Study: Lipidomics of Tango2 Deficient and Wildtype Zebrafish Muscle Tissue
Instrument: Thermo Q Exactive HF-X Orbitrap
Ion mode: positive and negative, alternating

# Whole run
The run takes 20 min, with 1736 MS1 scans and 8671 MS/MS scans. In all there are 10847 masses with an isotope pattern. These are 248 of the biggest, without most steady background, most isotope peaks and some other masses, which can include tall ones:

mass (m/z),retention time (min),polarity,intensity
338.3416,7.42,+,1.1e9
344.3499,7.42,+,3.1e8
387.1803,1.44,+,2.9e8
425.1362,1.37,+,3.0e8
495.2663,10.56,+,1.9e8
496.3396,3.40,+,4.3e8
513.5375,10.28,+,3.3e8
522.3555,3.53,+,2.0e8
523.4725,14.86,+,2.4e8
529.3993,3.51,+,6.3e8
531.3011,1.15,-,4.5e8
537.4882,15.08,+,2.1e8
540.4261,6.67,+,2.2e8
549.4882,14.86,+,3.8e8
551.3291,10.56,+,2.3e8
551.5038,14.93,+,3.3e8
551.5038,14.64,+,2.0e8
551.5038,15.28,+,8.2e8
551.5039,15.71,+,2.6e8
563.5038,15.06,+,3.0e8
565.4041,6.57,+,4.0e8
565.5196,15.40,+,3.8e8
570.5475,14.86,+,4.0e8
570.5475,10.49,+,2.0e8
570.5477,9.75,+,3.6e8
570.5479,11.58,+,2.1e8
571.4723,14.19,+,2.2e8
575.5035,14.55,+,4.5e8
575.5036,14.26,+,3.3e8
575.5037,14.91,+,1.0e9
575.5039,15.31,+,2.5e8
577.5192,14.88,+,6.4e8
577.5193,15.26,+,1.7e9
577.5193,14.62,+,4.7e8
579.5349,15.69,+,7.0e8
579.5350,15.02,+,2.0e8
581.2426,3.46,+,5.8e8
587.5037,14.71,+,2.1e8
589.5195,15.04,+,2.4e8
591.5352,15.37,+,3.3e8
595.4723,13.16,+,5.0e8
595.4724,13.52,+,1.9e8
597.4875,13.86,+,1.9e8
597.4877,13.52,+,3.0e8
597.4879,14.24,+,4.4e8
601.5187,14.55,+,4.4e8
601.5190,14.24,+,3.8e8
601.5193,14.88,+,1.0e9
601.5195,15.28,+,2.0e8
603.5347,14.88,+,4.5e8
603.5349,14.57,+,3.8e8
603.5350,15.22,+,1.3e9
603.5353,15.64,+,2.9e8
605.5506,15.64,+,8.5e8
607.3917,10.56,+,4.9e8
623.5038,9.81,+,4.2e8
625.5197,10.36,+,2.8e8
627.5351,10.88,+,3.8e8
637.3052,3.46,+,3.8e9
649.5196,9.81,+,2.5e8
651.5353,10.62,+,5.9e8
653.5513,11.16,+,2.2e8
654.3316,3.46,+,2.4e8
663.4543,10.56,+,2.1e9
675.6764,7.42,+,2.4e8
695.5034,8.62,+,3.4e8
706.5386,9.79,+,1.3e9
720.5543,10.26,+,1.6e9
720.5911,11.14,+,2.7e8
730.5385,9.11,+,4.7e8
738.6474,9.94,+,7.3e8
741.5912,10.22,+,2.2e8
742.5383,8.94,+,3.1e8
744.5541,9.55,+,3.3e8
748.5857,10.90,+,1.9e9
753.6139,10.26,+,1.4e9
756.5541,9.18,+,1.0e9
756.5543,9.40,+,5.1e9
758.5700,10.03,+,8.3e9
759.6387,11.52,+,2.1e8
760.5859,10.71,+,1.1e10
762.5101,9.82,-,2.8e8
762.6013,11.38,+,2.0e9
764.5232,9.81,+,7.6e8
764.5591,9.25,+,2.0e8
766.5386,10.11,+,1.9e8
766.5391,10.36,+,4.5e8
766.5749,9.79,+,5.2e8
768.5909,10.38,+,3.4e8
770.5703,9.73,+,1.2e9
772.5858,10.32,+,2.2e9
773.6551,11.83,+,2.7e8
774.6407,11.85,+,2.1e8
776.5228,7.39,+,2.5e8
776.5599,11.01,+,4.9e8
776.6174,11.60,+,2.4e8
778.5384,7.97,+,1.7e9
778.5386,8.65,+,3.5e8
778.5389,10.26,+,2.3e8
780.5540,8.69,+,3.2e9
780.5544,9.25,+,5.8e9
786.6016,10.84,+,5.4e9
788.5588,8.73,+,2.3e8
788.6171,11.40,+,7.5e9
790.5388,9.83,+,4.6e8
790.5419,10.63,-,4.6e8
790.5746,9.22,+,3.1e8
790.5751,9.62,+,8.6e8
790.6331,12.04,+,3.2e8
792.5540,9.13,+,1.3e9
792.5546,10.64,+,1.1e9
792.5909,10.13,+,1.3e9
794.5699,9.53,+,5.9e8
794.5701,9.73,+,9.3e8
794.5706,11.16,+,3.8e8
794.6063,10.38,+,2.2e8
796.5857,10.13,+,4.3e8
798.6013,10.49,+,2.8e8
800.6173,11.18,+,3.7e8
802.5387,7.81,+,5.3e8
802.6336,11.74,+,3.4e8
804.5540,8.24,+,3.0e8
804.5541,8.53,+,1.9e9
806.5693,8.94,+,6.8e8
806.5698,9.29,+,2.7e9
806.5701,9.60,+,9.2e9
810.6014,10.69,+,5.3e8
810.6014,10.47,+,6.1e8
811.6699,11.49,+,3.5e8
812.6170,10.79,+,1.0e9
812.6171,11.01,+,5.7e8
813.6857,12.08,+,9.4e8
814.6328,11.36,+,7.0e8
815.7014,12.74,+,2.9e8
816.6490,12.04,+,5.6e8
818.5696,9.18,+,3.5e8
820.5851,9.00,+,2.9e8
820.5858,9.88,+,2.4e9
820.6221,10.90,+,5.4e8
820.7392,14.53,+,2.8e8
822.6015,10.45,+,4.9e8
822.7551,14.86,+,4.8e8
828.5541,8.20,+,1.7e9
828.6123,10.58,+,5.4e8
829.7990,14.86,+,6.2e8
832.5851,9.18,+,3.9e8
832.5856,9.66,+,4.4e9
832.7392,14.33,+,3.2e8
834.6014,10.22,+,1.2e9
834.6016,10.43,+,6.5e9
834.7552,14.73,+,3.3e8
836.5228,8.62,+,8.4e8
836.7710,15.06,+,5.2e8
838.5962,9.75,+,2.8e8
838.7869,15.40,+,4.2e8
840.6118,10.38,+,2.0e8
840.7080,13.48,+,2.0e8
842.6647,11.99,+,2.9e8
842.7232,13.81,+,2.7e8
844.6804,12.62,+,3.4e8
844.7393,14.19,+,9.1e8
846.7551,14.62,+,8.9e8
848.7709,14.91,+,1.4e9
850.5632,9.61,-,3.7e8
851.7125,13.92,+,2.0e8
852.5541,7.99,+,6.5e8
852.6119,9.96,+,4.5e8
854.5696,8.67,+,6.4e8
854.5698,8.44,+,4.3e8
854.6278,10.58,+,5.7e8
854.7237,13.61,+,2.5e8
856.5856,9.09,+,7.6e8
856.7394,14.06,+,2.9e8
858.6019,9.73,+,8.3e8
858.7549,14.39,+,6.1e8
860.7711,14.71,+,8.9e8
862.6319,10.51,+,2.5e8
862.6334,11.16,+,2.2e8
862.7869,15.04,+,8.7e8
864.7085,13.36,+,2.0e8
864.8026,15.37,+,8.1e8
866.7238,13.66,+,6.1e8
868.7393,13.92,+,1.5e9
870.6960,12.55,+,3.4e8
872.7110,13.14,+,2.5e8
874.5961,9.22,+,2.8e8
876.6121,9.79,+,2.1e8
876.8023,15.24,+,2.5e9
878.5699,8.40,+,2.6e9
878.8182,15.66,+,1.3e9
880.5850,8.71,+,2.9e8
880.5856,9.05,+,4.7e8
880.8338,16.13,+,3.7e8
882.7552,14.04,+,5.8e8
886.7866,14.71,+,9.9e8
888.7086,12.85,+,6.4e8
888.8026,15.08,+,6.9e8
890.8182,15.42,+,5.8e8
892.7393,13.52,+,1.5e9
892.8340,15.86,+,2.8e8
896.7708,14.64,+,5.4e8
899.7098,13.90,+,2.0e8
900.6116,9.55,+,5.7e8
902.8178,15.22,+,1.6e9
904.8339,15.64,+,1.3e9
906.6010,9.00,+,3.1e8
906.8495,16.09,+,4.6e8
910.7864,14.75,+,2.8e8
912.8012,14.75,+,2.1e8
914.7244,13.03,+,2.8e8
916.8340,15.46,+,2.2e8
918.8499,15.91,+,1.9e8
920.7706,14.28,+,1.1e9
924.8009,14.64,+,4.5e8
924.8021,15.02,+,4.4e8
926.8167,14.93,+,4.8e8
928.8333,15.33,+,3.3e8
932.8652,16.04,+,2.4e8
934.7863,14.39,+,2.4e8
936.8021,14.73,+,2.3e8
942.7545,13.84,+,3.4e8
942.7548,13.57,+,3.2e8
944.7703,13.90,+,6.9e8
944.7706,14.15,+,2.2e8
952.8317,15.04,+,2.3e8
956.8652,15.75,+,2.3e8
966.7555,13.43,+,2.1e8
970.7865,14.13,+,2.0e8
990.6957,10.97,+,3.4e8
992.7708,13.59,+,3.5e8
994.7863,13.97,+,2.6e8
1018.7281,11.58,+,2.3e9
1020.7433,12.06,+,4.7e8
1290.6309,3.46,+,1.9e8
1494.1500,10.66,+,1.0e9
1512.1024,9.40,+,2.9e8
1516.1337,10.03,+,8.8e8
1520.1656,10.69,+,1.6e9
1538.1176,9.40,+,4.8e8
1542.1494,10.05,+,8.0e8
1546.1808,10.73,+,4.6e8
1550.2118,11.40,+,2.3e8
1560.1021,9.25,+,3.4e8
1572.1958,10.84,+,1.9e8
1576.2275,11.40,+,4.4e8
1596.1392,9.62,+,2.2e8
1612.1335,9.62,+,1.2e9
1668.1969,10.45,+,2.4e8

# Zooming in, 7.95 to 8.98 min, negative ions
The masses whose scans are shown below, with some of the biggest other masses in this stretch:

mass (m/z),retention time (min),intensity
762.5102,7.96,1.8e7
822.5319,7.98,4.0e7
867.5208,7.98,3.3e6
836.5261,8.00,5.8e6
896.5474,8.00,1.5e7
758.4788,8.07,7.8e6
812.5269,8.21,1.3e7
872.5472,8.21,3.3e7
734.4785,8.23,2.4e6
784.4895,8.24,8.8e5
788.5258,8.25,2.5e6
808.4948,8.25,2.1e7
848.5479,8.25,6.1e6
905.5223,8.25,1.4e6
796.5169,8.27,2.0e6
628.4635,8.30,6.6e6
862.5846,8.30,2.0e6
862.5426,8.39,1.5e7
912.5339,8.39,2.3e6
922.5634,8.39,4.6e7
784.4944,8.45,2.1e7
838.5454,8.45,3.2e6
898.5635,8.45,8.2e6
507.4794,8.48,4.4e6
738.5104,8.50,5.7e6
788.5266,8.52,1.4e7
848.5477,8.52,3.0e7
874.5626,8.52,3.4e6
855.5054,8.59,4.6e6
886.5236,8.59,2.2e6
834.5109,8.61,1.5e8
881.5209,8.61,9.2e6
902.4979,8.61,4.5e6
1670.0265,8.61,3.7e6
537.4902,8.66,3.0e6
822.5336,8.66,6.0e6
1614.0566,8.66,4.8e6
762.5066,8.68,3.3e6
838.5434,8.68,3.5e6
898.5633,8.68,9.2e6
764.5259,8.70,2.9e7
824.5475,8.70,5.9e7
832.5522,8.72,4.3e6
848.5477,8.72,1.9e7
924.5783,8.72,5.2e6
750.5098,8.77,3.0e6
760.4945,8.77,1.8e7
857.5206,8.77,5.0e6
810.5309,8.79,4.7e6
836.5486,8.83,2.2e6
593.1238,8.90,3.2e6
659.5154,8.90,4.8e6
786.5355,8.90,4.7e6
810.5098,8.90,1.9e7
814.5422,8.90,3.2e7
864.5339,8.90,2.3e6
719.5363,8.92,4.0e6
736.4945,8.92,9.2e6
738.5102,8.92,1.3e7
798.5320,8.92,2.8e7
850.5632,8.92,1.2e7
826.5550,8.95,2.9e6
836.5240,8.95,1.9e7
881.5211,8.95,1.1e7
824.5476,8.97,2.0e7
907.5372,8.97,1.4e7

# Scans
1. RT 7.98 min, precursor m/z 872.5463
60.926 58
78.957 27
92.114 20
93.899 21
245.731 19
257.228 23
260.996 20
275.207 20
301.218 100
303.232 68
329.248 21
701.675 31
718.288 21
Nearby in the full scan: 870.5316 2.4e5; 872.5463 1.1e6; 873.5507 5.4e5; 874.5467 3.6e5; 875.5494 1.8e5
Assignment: Ion C49H79NO10P-, likely [M+HCOO]- of C48H78NO8P; structure open.

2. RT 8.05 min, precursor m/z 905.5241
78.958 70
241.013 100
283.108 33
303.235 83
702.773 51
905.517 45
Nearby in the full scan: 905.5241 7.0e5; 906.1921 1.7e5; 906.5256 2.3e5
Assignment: Level 3: PI 20:4_20:4 | C49H79O13P | [M-H]-. Chain lengths come from the fragments; sn-positions and double-bond positions are open.
Peaks: 78.958: O3P- | 241.013: C6H10O8P- | 303.235: C20H31O2- | 905.517: precursor

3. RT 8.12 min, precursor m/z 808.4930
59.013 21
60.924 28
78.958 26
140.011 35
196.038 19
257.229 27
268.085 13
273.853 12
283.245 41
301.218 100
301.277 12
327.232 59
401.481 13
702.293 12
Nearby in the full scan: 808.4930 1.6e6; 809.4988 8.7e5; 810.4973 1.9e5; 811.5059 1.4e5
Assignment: Fragments are those of a phosphatidylethanolamine. Mass fits PE 20:5_22:6, C47H72NO8P, as [M-H]-.
Peaks: 140.011: C6H4O4-• | 196.038: C5H11NO5P- | 257.229: C19H29- | 283.245: C21H31- | 301.218: C20H29O2- | 301.277: C21H35N-• | 327.232: C15H36O5P-

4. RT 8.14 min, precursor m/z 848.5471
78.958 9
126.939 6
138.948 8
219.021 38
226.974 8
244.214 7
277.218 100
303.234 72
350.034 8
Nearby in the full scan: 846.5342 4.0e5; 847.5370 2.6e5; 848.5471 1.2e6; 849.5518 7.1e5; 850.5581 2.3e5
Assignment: Likely the lipid PC 38:7 (C46H78NO8P, [M+HCOO]-). A better scan would help confirm this.
Peaks: 277.218: C18H29O2- | 303.234: C20H31O2-

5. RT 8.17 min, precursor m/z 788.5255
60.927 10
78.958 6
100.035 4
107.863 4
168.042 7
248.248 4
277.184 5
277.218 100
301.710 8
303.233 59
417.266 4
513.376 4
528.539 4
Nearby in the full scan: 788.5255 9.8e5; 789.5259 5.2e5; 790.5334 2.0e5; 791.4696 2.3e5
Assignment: Best ion formula, uncertain: C45H75NO8P-. Another ion of the same compound would help confirm this.
Peaks: 277.218: C18H29O2- | 303.233: C20H31O2- | 417.266: C25H37O5-

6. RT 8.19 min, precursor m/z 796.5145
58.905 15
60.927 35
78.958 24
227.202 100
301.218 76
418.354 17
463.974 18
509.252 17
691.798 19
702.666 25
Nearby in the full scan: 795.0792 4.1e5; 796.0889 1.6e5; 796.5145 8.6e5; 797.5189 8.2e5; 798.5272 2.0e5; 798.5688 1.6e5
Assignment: Best ion formula, uncertain: C43H75NO10P-. Likely class: Glycerophospholipids. A better scan would help confirm this.
Peaks: 227.202: C14H27O2- | 301.218: C20H29O2- | 418.354: C23H48NO5- | 509.252: C23H42O10P-

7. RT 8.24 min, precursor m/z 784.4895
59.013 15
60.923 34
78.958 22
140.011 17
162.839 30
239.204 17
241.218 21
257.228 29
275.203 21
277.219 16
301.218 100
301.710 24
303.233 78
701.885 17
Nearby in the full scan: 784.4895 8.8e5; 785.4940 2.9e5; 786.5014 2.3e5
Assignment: Level 3: PE 20:4_20:5 | C45H72NO8P | [M-H]-. Chain lengths come from the fragments; sn-positions and double-bond positions are open.
Peaks: 140.011: C6H4O4-• | 239.204: C15H27O2- | 241.218: C15H29O2- | 257.228: C19H29- | 275.203: C18H27O2- | 277.219: C18H29O2- | 301.218: C20H29O2- | 303.233: C20H31O2-

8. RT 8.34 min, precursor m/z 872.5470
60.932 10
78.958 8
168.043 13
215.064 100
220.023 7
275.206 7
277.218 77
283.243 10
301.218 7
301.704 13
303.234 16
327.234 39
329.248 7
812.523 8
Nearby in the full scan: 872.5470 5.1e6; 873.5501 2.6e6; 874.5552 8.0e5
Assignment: PC 18:3_22:6, C48H78NO8P, [M+HCOO]-; phosphatidylcholine by its class-specific fragments.
Peaks: 168.043: C8H8O4-• | 220.023: C3H11NO8P- | 277.218: C18H29O2- | 301.218: C20H29O2- | 303.234: C20H31O2- | 327.234: C22H31O2-

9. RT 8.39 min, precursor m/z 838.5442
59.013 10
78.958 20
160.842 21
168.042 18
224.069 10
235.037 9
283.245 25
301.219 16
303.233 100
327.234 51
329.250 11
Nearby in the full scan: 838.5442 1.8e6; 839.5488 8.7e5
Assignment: Ion C49H77NO8P-, likely [M-H]- of C49H78NO8P; structure open. Likely class: Glycerophospholipids.
Peaks: 224.069: C7H15NO5P- | 283.245: C21H31- | 301.219: C20H29O2- | 303.233: C20H31O2- | 327.234: C22H31O2- | 329.250: C22H33O2-
Possible structures for C49H78NO8P [M-H]- (probability): 0.20 CCC=CCC=CCC=CCC=CCC=CCC=CCCC(=O)OC(COC(=O)CCCCCCC=CCC=CCC=CCC=CCC)COP(=O)(O)OCCN(C)C | 0.18 CCC=CCC=CCC=CCC=CCC=CCC=CCCC(=O)OCC(COP(=O)(O)OCCN(C)C)OC(=O)CCCCCCC=CCC=CCC=CCC=CCC | 0.62 none of these

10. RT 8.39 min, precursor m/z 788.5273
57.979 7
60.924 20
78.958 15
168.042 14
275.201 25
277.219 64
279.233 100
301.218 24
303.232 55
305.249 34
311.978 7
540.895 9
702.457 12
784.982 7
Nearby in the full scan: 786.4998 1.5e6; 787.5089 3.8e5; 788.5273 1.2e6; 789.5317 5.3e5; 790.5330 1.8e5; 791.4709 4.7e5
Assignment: Ion C45H75NO8P-, likely [M-H]- of C45H76NO8P; structure open. Likely class: Glycerophospholipids. A better scan would help confirm this.
Peaks: 277.219: C18H29O2- | 279.233: C18H31O2- | 301.218: C20H29O2- | 305.249: C20H33O2-
Possible structures for C45H76NO8P [M-H]- (probability): 0.24 CCC=CCC=CCC=CCC=CCC=CCCCC(=O)OC(COC(=O)CCCCCCCC=CCC=CCCCCC)COP(=O)(O)OCCN(C)C | 0.19 CCC=CCC=CCC=CCC=CCC=CCCCC(=O)OCC(COP(=O)(O)OCCN(C)C)OC(=O)CCCCCCCC=CCC=CCCCCC | 0.57 none of these

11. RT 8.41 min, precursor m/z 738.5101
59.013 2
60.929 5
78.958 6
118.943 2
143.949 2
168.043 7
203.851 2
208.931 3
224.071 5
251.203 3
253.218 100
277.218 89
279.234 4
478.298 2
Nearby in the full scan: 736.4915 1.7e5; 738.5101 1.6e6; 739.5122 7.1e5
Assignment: Ion C41H73NO8P-, likely [M-H]- of C41H74NO8P; structure open. Likely class: Glycerophospholipids.
Peaks: 168.043: C4H11NO4P- | 224.071: C7H15NO5P- | 253.218: C16H29O2- | 277.218: C18H29O2- | 279.234: C18H31O2-
Possible structures for C41H74NO8P [M-H]- (probability): 0.23 CCC=CCC=CCC=CCCCCCCCC(=O)OC(COC(=O)CCCCCCCC=CCCCCCC)COP(=O)(O)OCCN(C)C | 0.16 CCC=CCC=CCC=CCCCCCCCC(=O)OCC(COP(=O)(O)OCCN(C)C)OC(=O)CCCCCCCC=CCCCCCC | 0.61 none of these

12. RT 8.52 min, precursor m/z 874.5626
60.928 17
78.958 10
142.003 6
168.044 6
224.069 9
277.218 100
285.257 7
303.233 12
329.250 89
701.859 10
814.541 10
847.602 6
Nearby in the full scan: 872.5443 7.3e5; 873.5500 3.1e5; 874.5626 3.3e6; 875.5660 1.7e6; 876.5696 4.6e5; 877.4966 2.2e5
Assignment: [M+HCOO]- of PC 18:3_22:5, C48H80NO8P (rule-based lipid annotation). Chain lengths come from the fragments; sn-positions and double-bond positions are open.
Peaks: 168.044: C4H11NO4P- | 224.069: C7H15NO5P- | 277.218: C18H29O2- | 303.233: C20H31O2- | 329.250: C22H33O2- | 814.541: C47H77NO8P-

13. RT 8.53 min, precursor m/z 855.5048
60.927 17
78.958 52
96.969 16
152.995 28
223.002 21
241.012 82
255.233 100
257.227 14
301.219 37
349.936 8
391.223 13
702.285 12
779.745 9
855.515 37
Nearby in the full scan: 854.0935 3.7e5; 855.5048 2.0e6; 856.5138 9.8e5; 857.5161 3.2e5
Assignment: Level 3: PI 16:0_20:5 | C45H77O13P | [M-H]-. Chain lengths come from the fragments; sn-positions and double-bond positions are open.
Peaks: 223.002: C6H8O7P- | 241.012: C6H10O8P- | 255.233: C16H31O2- | 301.219: C20H29O2- | 855.515: precursor

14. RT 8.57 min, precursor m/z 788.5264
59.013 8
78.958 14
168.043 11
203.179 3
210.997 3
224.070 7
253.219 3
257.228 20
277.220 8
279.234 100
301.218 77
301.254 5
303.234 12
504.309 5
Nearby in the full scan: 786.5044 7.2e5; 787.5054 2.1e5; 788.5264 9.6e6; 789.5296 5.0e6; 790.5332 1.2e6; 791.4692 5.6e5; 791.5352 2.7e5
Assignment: Ion C45H75NO8P-, likely [M-H]- of C45H76NO8P; structure open. Likely class: Glycerophospholipids.
Peaks: 168.043: C4H11NO4P- | 224.070: C7H15NO5P- | 257.228: C19H29- | 279.234: C18H31O2- | 301.218: C20H29O2- | 301.254: C21H33O- | 303.234: C20H31O2- | 504.309: C25H47NO7P-

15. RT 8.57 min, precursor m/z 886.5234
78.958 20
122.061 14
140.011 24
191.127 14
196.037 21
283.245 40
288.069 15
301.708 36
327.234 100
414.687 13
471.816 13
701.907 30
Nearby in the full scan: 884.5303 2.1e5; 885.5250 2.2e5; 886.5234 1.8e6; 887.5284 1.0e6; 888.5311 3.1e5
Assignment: Composition C47H76F3NO9P-; not identified further. Likely class: Glycerophospholipids. Another ion of the same compound would help confirm this.
Peaks: 122.061: C7H8NO- | 191.127: C10H17F2O- | 196.037: C3H10F3NO3P- | 327.234: C22H31O2-

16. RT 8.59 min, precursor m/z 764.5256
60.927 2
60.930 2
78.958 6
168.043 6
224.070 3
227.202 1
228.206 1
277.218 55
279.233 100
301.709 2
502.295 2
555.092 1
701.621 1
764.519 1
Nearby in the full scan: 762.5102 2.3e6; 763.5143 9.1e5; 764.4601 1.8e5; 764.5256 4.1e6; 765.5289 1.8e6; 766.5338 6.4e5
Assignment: Ion C43H75NO8P-, likely [M-H]- of C43H76NO8P; structure open. Likely class: Glycerophospholipids.
Peaks: 168.043: C4H11NO4P- | 277.218: C18H29O2- | 279.233: C18H31O2- | 764.519: precursor

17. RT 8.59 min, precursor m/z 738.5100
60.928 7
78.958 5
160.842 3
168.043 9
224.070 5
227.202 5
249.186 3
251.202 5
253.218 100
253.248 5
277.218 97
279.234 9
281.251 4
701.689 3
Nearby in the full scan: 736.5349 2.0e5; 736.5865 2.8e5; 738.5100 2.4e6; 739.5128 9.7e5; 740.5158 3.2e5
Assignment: Ion C41H73NO8P-, likely [M-H]- of C41H74NO8P; structure open. Likely class: Glycerophospholipids.
Peaks: 168.043: C4H11NO4P- | 224.070: C7H15NO5P- | 227.202: C14H27O2- | 251.202: C16H27O2- | 253.218: C16H29O2- | 277.218: C18H29O2- | 279.234: C18H31O2- | 281.251: C18H33O2-
Possible structures for C41H74NO8P [M-H]- (probability): 0.23 CCC=CCC=CCC=CCCCCCCCC(=O)OC(COC(=O)CCCCCCCC=CCCCCCC)COP(=O)(O)OCCN(C)C | 0.16 CCC=CCC=CCC=CCCCCCCCC(=O)OCC(COP(=O)(O)OCCN(C)C)OC(=O)CCCCCCCC=CCCCCCC | 0.61 none of these

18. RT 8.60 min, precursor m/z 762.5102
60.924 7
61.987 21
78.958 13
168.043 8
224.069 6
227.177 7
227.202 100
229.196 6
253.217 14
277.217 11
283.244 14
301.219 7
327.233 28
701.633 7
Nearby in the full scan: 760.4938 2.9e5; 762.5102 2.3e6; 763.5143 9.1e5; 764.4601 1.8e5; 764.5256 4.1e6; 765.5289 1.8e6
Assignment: Best ion formula, uncertain: C43H73NO8P-. The call may need more than this one scan.
Peaks: 227.202: C14H27O2- | 229.196: C17H25- | 253.217: C16H29O2- | 283.244: C21H31- | 301.219: C20H29O2- | 327.233: C22H31O2-

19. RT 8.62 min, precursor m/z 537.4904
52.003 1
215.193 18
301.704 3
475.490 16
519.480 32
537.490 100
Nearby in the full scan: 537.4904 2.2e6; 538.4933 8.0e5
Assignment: Composition C34H65O4-; not identified further. Likely class: Fatty Acyls.
Peaks: 475.490: C33H63O- | 519.480: C34H63O3- | 537.490: precursor
Possible structures for C34H66O4 [M-H]- (probability): 0.13 2-ethyl-2,3-dioctylhexadecanedioic acid, CCCCCCCCC(CCCCCCCCCCCCC(=O)O)C(CC)(CCCCCCCC)C(=O)O | 0.05 4-ethyl-2,2-dioctylhexadecanedioic acid, CCCCCCCCC(CCCCCCCC)(CC(CC)CCCCCCCCCCCC(=O)O)C(=O)O | 0.82 none of these

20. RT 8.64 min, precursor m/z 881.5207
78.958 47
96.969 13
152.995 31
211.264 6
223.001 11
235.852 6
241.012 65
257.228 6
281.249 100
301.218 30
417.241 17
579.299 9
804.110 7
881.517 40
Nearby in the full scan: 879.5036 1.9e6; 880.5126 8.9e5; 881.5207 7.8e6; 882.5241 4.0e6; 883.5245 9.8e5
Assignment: [M-H]- of PI 18:1_20:5, C47H79O13P (rule-based lipid annotation). Double-bond positions are not determined.
Peaks: 241.012: C6H10O8P- | 257.228: C19H29- | 281.249: C18H33O2- | 301.218: C20H29O2- | 417.241: C21H38O6P- | 881.517: precursor

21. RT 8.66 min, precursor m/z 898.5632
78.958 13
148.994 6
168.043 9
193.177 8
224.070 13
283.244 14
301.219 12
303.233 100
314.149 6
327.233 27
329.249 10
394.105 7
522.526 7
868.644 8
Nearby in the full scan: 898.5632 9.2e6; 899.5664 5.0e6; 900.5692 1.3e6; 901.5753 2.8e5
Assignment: Lipid PC 42:10 (C50H80NO8P, [M+HCOO]-); chains and positions are not fixed.
Peaks: 224.070: C7H15NO5P- | 283.244: C21H31- | 301.219: C20H29O2- | 303.233: C20H31O2- | 327.233: C22H31O2- | 329.249: C22H33O2- | 522.526: C34H68NO2-

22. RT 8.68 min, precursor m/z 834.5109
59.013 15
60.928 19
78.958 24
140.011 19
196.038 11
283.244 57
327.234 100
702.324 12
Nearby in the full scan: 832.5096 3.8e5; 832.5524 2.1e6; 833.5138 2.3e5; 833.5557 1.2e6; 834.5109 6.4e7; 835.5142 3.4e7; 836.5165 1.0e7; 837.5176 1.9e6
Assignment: Level 3: PE 22:6_22:6 | C49H74NO8P | [M-H]-. Double-bond positions are not determined.
Peaks: 140.011: C6H4O4-• | 196.038: C5H11NO5P- | 283.244: C21H31- | 327.234: C22H31O2-

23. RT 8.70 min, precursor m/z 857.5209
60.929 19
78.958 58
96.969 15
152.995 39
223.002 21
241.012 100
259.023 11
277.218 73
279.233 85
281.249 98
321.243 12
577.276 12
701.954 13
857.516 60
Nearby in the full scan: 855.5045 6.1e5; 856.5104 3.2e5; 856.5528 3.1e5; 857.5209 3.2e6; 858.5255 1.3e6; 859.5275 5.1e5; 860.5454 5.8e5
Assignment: Fragments are those of a phosphatidylinositol. Mass fits PI 36:4, C45H79O13P, as [M-H]-. Only the total of carbons and double bonds is known.
Peaks: 223.002: C6H8O7P- | 241.012: C6H10O8P- | 259.023: C6H12O9P- | 277.218: C18H29O2- | 279.233: C18H31O2- | 281.249: C18H33O2- | 321.243: C20H33O3- | 857.516: precursor

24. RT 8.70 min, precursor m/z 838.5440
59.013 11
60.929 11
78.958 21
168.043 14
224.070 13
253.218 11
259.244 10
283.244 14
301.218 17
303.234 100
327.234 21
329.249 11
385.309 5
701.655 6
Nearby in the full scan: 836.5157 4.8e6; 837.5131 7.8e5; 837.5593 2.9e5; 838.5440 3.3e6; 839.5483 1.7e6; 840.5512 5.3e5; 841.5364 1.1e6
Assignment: Ion C49H77NO8P-, likely [M-H]- of C49H78NO8P; structure open. Likely class: Glycerophospholipids.
Peaks: 168.043: C8H8O4-• | 224.070: C7H15NO5P- | 253.218: C16H29O2- | 259.244: C19H31- | 283.244: C21H31- | 301.218: C20H29O2- | 303.234: C20H31O2- | 327.234: C22H31O2- | 329.249: C22H33O2-
Possible structures for C49H78NO8P [M-H]- (probability): 0.20 CCC=CCC=CCC=CCC=CCC=CCC=CCCC(=O)OC(COC(=O)CCCCCCC=CCC=CCC=CCC=CCC)COP(=O)(O)OCCN(C)C | 0.18 CCC=CCC=CCC=CCC=CCC=CCC=CCCC(=O)OCC(COP(=O)(O)OCCN(C)C)OC(=O)CCCCCCC=CCC=CCC=CCC=CCC | 0.62 none of these

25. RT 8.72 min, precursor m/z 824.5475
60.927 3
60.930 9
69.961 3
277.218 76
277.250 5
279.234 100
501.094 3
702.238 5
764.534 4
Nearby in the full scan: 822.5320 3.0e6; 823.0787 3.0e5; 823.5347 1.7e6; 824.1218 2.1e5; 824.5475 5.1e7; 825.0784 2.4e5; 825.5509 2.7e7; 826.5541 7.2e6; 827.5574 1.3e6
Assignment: Ion C45H79NO10P-, likely [M+HCOO]- of C44H78NO8P; structure open. Likely class: Glycerophospholipids.
Peaks: 277.218: C18H29O2- | 279.234: C18H31O2-

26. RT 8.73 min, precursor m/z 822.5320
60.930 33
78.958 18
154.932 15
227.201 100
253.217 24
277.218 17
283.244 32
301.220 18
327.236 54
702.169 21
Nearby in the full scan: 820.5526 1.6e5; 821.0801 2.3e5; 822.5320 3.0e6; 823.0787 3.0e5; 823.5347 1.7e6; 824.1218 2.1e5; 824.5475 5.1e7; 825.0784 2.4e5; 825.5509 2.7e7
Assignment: Best ion formula, uncertain: C45H77NO10P-. Another ion of the same compound would help confirm this.

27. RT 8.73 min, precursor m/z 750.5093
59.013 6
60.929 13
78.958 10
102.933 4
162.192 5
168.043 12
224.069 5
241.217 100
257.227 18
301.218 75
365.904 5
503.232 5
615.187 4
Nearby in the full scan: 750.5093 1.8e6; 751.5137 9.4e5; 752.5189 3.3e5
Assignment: Ion C42H73NO8P-, likely [M-H]- of C42H74NO8P; structure open. Likely class: Glycerophospholipids.
Peaks: 78.958: O3P- | 168.043: C4H11NO4P- | 241.217: C15H29O2- | 257.227: C19H29- | 301.218: C20H29O2-
Possible structures for C42H74NO8P [M-H]- (probability): 0.24 PE-NMe2(15:0/20:5(5Z,8Z,11Z,14Z,17Z)), CCC=CCC=CCC=CCC=CCC=CCCCC(=O)OC(COC(=O)CCCCCCCCCCCCCC)COP(=O)(O)OCCN(C)C | 0.23 PE-NMe2(20:5(5Z,8Z,11Z,14Z,17Z)/15:0), CCC=CCC=CCC=CCC=CCC=CCCCC(=O)OCC(COP(=O)(O)OCCN(C)C)OC(=O)CCCCCCCCCCCCCC | 0.53 none of these

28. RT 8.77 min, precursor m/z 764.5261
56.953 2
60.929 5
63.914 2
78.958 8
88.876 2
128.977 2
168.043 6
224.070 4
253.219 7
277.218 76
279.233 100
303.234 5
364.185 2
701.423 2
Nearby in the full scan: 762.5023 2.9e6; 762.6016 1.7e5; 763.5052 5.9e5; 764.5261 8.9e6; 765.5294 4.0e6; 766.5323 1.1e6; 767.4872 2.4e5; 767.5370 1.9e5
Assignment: Ion C43H75NO8P-, likely [M-H]- of C43H76NO8P; structure open. Likely class: Glycerophospholipids.
Peaks: 224.070: C7H15NO5P- | 253.219: C16H29O2- | 277.218: C18H29O2- | 279.233: C18H31O2- | 303.234: C20H31O2-

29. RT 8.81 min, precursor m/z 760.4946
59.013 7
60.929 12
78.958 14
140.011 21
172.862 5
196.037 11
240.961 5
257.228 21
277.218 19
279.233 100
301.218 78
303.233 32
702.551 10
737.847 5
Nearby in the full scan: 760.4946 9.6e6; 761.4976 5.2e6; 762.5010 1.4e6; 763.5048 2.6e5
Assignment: Ion C43H71NO8P-, likely [M-H]- of C43H72NO8P; structure open. Likely class: Glycerophospholipids.
Peaks: 257.228: C19H29- | 277.218: C18H29O2- | 279.233: C18H31O2- | 301.218: C20H29O2- | 303.233: C20H31O2-

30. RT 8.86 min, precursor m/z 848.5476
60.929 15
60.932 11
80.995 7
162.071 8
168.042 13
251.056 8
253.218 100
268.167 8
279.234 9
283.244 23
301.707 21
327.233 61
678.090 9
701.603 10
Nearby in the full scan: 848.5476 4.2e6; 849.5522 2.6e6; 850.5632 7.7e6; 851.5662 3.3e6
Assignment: Ion C47H79NO10P-, likely [M+HCOO]- of C46H78NO8P; structure open. Likely class: Glycerophospholipids. A better scan would help confirm this.
Peaks: 251.056: C12H11O6- | 253.218: C16H29O2- | 279.234: C18H31O2- | 283.244: C21H31- | 327.233: C22H31O2-

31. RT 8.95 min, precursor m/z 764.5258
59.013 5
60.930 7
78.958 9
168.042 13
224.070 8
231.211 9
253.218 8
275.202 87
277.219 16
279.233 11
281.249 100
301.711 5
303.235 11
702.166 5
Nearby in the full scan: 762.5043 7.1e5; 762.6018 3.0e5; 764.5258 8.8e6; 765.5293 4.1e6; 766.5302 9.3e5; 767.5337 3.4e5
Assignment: Ion C43H75NO8P-, likely [M-H]- of C43H76NO8P; structure open. Likely class: Glycerophospholipids.
Peaks: 224.070: C7H15NO5P- | 253.218: C16H29O2- | 275.202: C18H27O2- | 277.219: C18H29O2- | 279.233: C18H31O2- | 281.249: C18H33O2- | 303.235: C20H31O2-
Possible structures for C43H76NO8P [M-H]- (probability): 0.23 CCC=CCC=CCC=CCC=CCCCCC(=O)OC(COC(=O)CCCCCCCCCC=CCCCCCC)COP(=O)(O)OCCN(C)C | 0.77 none of these

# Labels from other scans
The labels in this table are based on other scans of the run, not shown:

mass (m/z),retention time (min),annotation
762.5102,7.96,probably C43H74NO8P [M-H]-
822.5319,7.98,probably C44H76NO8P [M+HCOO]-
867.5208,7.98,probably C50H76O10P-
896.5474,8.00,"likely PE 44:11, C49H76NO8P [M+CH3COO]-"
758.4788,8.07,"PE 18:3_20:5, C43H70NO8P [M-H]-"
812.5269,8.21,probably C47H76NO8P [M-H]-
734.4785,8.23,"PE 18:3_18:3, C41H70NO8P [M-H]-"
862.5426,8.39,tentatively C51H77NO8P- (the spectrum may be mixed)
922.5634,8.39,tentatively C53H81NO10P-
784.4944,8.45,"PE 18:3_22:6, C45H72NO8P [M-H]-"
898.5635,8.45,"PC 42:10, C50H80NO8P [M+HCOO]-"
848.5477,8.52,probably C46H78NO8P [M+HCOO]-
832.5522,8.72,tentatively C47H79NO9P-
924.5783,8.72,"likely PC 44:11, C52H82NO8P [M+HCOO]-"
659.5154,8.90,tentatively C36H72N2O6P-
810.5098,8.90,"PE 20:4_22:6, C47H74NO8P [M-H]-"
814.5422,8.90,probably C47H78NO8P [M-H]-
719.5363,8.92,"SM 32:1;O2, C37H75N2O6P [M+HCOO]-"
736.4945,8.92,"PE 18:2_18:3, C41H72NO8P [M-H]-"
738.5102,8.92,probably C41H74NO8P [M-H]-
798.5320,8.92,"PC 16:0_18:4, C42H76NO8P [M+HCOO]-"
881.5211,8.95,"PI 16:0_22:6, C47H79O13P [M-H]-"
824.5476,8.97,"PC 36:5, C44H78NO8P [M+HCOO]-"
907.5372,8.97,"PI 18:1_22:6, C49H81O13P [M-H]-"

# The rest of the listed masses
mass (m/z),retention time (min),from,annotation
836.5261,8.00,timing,probably [M-H]- of the molecule that gives 896.5474 (likely PE 44:11)
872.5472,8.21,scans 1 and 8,"PC 18:3_22:6, C48H78NO8P [M+HCOO]-"
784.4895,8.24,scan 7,"PE 20:4_20:5, C45H72NO8P [M-H]-"
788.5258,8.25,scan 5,tentatively C45H75NO8P-
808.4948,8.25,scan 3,"PE 20:5_22:6, C47H72NO8P [M-H]-"
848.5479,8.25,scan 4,"likely PC 38:7, C46H78NO8P [M+HCOO]-"
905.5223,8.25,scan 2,"PI 20:4_20:4, C49H79O13P [M-H]-"
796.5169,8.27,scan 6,tentatively C43H75NO10P-
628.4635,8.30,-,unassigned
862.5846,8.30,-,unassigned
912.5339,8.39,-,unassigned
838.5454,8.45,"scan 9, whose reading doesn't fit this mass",unassigned
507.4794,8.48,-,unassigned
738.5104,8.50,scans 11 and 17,probably C41H74NO8P [M-H]-
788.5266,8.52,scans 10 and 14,probably C45H76NO8P [M-H]-
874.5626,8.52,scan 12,"PC 18:3_22:5, C48H80NO8P [M+HCOO]-"
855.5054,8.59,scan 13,"PI 16:0_20:5, C45H77O13P [M-H]-"
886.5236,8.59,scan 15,probably C47H76F3NO9P-
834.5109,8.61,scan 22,"PE 22:6_22:6, C49H74NO8P [M-H]-"
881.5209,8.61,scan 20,"PI 18:1_20:5, C47H79O13P [M-H]-"
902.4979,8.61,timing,probably [M-H+HCOONa]- of the molecule that gives 834.5109 (PE 22:6_22:6)
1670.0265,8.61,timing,probably [2M-H]- of the molecule that gives 834.5109 (PE 22:6_22:6)
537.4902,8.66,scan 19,C34H65O4-
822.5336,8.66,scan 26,tentatively C45H77NO10P-
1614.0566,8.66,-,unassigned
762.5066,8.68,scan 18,tentatively C43H73NO8P-
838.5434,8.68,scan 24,probably C49H78NO8P [M-H]-
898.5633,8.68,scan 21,"PC 42:10, C50H80NO8P [M+HCOO]-"
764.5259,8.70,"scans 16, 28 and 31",probably C43H76NO8P [M-H]-
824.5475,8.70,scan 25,probably C44H78NO8P [M+HCOO]-
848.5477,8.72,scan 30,probably C46H78NO8P [M+HCOO]-
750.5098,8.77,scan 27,probably C42H74NO8P [M-H]-
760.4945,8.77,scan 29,probably C43H72NO8P [M-H]-
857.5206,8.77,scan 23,"PI 36:4, C45H79O13P [M-H]-"
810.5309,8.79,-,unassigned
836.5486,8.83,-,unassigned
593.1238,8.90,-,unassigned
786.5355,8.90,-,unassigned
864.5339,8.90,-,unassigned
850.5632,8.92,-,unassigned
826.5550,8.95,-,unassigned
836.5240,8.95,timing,probably [M+Na-2H]- of the molecule that gives 814.5422 (C47H78NO8P)

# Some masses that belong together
- At 8.00 min, 2 masses probably come from one molecule, likely PE 44:11 (C49H76NO8P): 896.5474 [M+CH3COO]- and 836.5261 [M-H]-.
- At 8.61 min, 3 masses probably come from one molecule, PE 22:6_22:6 (C49H74NO8P): 834.5109 [M-H]-, 902.4979 [M-H+HCOONa]- and 1670.0265 [2M-H]-.
- At 8.90 min, 2 masses probably come from one molecule, C47H78NO8P: 814.5422 [M-H]- and 836.5240 [M+Na-2H]-.